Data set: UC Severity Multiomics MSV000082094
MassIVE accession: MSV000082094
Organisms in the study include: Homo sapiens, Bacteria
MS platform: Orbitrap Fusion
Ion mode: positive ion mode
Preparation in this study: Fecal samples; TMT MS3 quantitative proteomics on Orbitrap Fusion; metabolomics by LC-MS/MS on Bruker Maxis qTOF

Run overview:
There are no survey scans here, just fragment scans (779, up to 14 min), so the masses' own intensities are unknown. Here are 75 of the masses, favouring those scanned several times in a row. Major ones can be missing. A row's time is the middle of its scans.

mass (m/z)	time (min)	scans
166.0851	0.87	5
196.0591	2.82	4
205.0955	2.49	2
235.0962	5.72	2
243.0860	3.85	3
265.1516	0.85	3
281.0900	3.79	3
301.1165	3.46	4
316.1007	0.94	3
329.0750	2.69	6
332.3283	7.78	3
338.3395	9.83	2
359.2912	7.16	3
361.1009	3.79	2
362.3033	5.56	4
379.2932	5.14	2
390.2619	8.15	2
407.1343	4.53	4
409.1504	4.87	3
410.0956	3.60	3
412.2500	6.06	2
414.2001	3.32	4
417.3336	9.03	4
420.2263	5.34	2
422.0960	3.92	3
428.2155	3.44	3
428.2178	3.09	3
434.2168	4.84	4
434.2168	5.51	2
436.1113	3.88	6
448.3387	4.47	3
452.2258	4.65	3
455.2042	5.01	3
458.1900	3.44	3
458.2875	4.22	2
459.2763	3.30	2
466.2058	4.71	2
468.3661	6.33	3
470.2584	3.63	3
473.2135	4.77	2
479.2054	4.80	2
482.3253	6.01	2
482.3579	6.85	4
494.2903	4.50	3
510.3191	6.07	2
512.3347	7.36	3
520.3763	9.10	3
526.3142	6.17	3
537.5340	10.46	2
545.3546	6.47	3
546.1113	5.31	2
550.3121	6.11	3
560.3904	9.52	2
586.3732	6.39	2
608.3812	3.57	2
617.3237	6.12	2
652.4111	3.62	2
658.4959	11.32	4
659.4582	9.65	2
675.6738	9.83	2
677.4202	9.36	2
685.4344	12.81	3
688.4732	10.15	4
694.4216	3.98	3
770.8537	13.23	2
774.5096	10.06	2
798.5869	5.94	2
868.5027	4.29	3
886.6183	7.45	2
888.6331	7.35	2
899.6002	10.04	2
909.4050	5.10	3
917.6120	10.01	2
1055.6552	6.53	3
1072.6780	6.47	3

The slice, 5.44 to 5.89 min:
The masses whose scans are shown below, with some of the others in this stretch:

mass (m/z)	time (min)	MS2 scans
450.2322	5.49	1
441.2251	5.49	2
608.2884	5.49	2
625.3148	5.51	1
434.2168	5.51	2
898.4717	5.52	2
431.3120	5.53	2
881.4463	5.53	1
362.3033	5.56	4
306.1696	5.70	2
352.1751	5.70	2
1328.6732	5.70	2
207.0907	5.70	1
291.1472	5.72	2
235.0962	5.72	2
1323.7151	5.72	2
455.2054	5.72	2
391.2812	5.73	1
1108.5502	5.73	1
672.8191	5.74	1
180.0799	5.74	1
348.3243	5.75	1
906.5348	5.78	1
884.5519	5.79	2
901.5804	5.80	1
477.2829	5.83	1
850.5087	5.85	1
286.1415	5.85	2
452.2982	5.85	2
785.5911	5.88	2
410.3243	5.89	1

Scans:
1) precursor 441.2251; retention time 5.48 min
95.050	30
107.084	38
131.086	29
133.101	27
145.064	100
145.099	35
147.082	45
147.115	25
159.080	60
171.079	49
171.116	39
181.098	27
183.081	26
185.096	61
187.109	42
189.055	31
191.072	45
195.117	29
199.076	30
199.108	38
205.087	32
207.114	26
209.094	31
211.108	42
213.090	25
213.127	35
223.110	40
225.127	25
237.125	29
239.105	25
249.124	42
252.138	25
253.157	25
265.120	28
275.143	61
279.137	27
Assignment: Low-mass fragments fit 171.116 C13H15+, 133.101 C10H13+, 95.050 C6H7O+.

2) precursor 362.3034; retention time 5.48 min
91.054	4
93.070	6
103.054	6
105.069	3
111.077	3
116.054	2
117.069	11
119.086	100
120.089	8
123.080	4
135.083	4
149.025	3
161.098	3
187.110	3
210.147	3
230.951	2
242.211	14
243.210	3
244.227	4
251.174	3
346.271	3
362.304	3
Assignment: C23H40NO2+; most likely C23H40NO2 as [M]+. No structure assigned. (p = 0.72).
Fragment ions: 362.304: C23H40NO2+ (precursor); 244.227: C14H30NO2+; 242.211: C14H28NO2+; 123.080: C8H11O+; 119.086: C9H11+; 117.069: C9H9+; 103.054: C8H7+; 93.070: C7H9+; 91.054: C7H7+

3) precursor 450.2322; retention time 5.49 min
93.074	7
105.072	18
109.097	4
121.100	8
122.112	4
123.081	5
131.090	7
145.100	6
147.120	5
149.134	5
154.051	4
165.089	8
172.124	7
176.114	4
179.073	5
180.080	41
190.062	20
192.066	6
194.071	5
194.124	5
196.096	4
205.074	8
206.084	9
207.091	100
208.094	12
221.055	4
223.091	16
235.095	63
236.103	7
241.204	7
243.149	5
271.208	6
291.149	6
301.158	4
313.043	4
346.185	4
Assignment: Ion formula probably C22H28N9O2+. (p = 0.56).
Fragment ions: 243.149: C15H19N2O+; 235.095: C14H11N4+; 207.091: C14H11N2+; 205.074: C14H9N2+; 194.071: C12H8N3+; 180.080: C13H10N+; 176.114: C5H14N5O2+; 145.100: C11H13+; 121.100: C9H13+

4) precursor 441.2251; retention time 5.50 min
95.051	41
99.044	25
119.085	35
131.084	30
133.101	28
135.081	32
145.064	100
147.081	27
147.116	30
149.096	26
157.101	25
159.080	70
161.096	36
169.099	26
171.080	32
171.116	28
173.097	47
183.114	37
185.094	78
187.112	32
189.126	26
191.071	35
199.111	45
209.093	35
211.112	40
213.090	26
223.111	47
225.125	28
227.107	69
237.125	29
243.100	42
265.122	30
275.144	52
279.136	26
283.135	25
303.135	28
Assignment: Low-mass fragments fit 171.116 C13H15+, 157.101 C12H13+, 149.096 C10H13O+, 147.116 C11H15+, 135.081 C9H11O+, 133.101 C10H13+, 131.084 C10H11+, 119.085 C9H11+.

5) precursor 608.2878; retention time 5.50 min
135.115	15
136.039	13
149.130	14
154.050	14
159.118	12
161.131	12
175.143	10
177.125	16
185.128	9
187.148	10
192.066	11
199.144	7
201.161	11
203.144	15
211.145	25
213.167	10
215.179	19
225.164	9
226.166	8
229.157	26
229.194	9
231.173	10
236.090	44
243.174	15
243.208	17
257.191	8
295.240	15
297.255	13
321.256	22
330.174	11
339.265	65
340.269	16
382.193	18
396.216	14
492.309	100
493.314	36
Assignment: C31H46NO9S+; most likely C31H45NO9S as [M+H]+. No structure assigned. This scan alone may not settle the call. (p = 0.76).
Ranked candidates for C31H45NO9S [M+H]+: CC(CCC(=O)Nc1ccc(O)c(C(=O)O)c1)C1CCC2C3CCC4CC(OS(=O)(=O)O)CCC4(C)C3CC(O)C12C (in silico): 0.16; other: 0.84
Fragment ions: 492.309: C28H46NO4S+; 382.193: C24H30O2S+•; 339.265: C24H35O+; 330.174: C12H28NO9+; 321.256: C24H33+; 297.255: C22H33+; 295.240: C22H31+; 257.191: C15H29OS+; 243.174: C17H23O+; 236.090: C12H14NO4+; 231.173: C16H23O+; 229.194: C17H25+; 229.157: C16H21O+; 225.164: C17H21+; 215.179: C16H23+; 213.167: C13H25S+; 203.144: C14H19O+; 192.066: C10H10NO3+; 187.148: C14H19+; 161.131: C12H17+; 154.050: C7H8NO3+; 136.039: C7H6NO2+

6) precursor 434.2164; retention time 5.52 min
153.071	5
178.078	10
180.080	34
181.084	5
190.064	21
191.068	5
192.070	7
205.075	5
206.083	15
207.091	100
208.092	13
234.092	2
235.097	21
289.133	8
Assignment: Composition C24H28N5O3+; not identified further. (p = 0.95).
Fragment ions: 289.133: C19H17N2O+; 235.097: C14H11N4+; 207.091: C14H11N2+; 206.083: C14H10N2+•; 205.075: C14H9N2+; 190.064: C14H8N+; 180.080: C13H10N+; 178.078: C14H10+•

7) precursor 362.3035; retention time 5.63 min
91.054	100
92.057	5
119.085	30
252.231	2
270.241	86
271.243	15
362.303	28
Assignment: Tentatively C[N+](C)(CCCCCCCCCCCCCC(=O)O)Cc1ccccc1 or a related isomer (C23H40NO2, [M]+). (p = 0.59).
Fragment ions: 362.303: C23H40NO2+ (precursor); 270.241: C16H32NO2+ loss of C7H8; 119.085: C9H11+; 91.054: C7H7+

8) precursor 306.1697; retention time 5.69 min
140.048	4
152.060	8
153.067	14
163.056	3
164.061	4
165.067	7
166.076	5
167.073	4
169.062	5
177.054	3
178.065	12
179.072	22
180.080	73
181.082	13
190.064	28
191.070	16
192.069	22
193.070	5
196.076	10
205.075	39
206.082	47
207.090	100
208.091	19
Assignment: C18H20N5+; most likely C18H19N5 as [M+H]+. No structure assigned. (p = 0.87).
Fragment ions: 207.090: C14H11N2+ loss of C4H9N3; 206.082: C14H10N2+•; 205.075: C14H9N2+; 192.069: C13H8N2+•; 190.064: C14H8N+; 180.080: C13H10N+; 179.072: C13H9N+•; 178.065: C13H8N+

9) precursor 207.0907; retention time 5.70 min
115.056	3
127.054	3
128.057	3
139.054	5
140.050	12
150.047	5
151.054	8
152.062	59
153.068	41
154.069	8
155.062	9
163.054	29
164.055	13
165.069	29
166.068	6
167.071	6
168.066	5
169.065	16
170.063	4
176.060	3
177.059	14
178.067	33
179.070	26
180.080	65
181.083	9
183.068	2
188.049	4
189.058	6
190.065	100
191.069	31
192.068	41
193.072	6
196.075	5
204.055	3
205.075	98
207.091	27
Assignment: Composition C14H11N2+; not identified further. (p = 1.00).
Fragment ions: 207.091: C14H11N2+ (precursor); 192.068: C13H8N2+•; 190.065: C14H8N+ loss of NH3; 180.080: C13H10N+ loss of HCN; 165.069: C13H9+ loss of CH2N2; 163.054: C13H7+ loss of CH4N2; 153.068: C12H9+ loss of C2H2N2; 152.062: C12H8+•; 151.054: C12H7+ loss of C2H4N2; 140.050: C10H6N+ loss of C4H5N; 139.054: C11H7+ loss of C3H4N2

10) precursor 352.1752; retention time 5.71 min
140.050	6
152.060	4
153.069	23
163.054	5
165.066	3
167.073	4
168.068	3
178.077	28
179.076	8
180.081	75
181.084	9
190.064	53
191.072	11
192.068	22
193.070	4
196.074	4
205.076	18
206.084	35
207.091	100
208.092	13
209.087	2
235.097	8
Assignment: Tentatively CC(C)C(NCc1ccc(-c2ccccc2-c2nn[nH]n2)cc1)C(=O)O or a related isomer (C19H21N5O2, [M+H]+). (p = 0.51).
Ranked candidates for C19H21N5O2 [M+H]+: CC(C)C(NCc1ccc(-c2ccccc2-c2nn[nH]n2)cc1)C(=O)O: 0.37; other: 0.63
Fragment ions: 235.097: C14H11N4+; 207.091: C14H11N2+; 206.084: C14H10N2+•; 205.076: C14H9N2+; 196.074: C13H10NO+; 192.068: C13H8N2+•; 191.072: C14H9N+•; 190.064: C14H8N+; 180.081: C13H10N+; 178.077: C14H10+•; 163.054: C13H7+; 153.069: C12H9+; 140.050: C10H6N+

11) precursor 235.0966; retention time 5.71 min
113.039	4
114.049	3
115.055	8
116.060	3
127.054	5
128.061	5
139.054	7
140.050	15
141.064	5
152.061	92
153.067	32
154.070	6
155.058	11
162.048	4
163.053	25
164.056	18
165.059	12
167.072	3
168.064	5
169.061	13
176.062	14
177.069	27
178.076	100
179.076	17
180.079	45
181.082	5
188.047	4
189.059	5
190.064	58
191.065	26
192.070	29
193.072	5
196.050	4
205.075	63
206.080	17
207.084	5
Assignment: C14H11N4+; most likely C14H10N4 as [M+H]+. No structure assigned.

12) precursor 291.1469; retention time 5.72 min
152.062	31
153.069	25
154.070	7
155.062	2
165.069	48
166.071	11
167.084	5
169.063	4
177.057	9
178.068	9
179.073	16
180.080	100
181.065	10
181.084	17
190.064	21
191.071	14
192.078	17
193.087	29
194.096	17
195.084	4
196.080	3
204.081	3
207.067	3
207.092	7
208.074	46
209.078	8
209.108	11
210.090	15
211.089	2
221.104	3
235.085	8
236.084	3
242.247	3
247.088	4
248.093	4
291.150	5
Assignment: Candidate ion formulas, none certain: C19H19N2O+ 0.82. Top candidate: [M+H]+ of C19H18N2O. If C19H19N2O+: assigned ions: 235.085 C15H11N2O+, 210.090 C14H12NO+, 208.074 C14H10NO+, 194.096 C14H12N+, 190.064 C14H8N+, 180.080 C13H10N+, 167.084 C13H11+, 165.069 C13H9+, 153.069 C12H9+.

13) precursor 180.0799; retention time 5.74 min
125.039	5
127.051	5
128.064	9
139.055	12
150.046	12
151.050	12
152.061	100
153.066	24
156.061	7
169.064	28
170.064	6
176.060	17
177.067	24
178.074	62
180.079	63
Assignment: Composition C13H10N+; not identified further.

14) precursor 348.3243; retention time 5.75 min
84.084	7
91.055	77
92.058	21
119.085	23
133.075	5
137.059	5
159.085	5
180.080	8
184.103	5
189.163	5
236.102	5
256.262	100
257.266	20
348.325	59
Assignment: C23H42NO+; most likely C23H42NO as [M]+. No structure assigned. (p = 0.85).
Ranked candidates for C23H42NO [M]+: CCCCCCCCCCCCC(O)C[N+](C)(C)Cc1ccccc1 (in silico): 0.16; other: 0.84
Fragment ions: 348.325: C23H42NO+ (precursor); 256.262: C16H34NO+ loss of C7H8; 189.163: C14H21+; 119.085: C9H11+; 91.055: C7H7+

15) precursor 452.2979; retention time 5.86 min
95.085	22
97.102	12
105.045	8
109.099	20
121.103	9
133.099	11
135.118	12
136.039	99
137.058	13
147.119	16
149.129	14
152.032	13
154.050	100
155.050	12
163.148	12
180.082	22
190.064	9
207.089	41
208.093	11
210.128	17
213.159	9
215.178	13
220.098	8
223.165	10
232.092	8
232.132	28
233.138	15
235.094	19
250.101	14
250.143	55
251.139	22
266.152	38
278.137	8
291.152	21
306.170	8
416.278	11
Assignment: Ion formula probably C25H42NO6+. (p = 0.80).
Fragment ions: 416.278: C25H38NO4+ loss of 2 H2O; 306.170: C17H24NO4+; 278.137: C15H20NO4+; 266.152: C15H22O4+•; 250.143: C14H20NO3+; 235.094: C13H15O4+; 233.138: C11H21O5+; 232.132: C14H18NO2+; 215.178: C16H23+; 210.128: C15H16N+; 207.089: C11H13NO3+•; 190.064: C14H8N+; 163.148: C12H19+; 154.050: C7H8NO3+; 137.058: C8H9O2+; 97.102: C7H13+; 95.085: C7H11+

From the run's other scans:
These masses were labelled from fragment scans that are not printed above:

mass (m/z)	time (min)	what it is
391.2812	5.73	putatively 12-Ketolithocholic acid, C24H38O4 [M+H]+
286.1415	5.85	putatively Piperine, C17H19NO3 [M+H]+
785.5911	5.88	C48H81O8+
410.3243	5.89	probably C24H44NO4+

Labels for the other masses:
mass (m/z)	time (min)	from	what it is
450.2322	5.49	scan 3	tentatively C22H28N9O2+
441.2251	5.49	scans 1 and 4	unassigned
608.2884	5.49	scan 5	probably C31H45NO9S [M+H]+
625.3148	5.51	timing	probably [M+NH4]+ of the molecule that gives 608.2884 (C31H45NO9S)
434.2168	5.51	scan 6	C24H28N5O3+
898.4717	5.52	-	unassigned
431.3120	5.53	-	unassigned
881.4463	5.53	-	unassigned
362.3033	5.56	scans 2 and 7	tentatively C[N+](C)(CCCCCCCCCCCCCC(=O)O)Cc1ccccc1 or an isomer, C23H40NO2 [M]+
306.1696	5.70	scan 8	probably C18H19N5 [M+H]+
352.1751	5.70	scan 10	tentatively CC(C)C(NCc1ccc(-c2ccccc2-c2nn[nH]n2)cc1)C(=O)O or an isomer, C19H21N5O2 [M+H]+
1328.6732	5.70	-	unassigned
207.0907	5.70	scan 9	C14H11N2+
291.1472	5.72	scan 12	unassigned
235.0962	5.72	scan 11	probably C14H10N4 [M+H]+
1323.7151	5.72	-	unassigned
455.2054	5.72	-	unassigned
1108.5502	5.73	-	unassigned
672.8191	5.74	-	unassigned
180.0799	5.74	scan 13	probably C13H10N+
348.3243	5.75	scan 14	probably C23H42NO [M]+
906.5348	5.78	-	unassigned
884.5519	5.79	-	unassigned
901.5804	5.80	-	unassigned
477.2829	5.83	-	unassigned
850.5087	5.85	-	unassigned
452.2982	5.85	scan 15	tentatively C25H42NO6+

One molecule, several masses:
- At 5.49 min, 2 masses probably come from one molecule, C31H45NO9S: 608.2884 [M+H]+ and 625.3148 [M+NH4]+.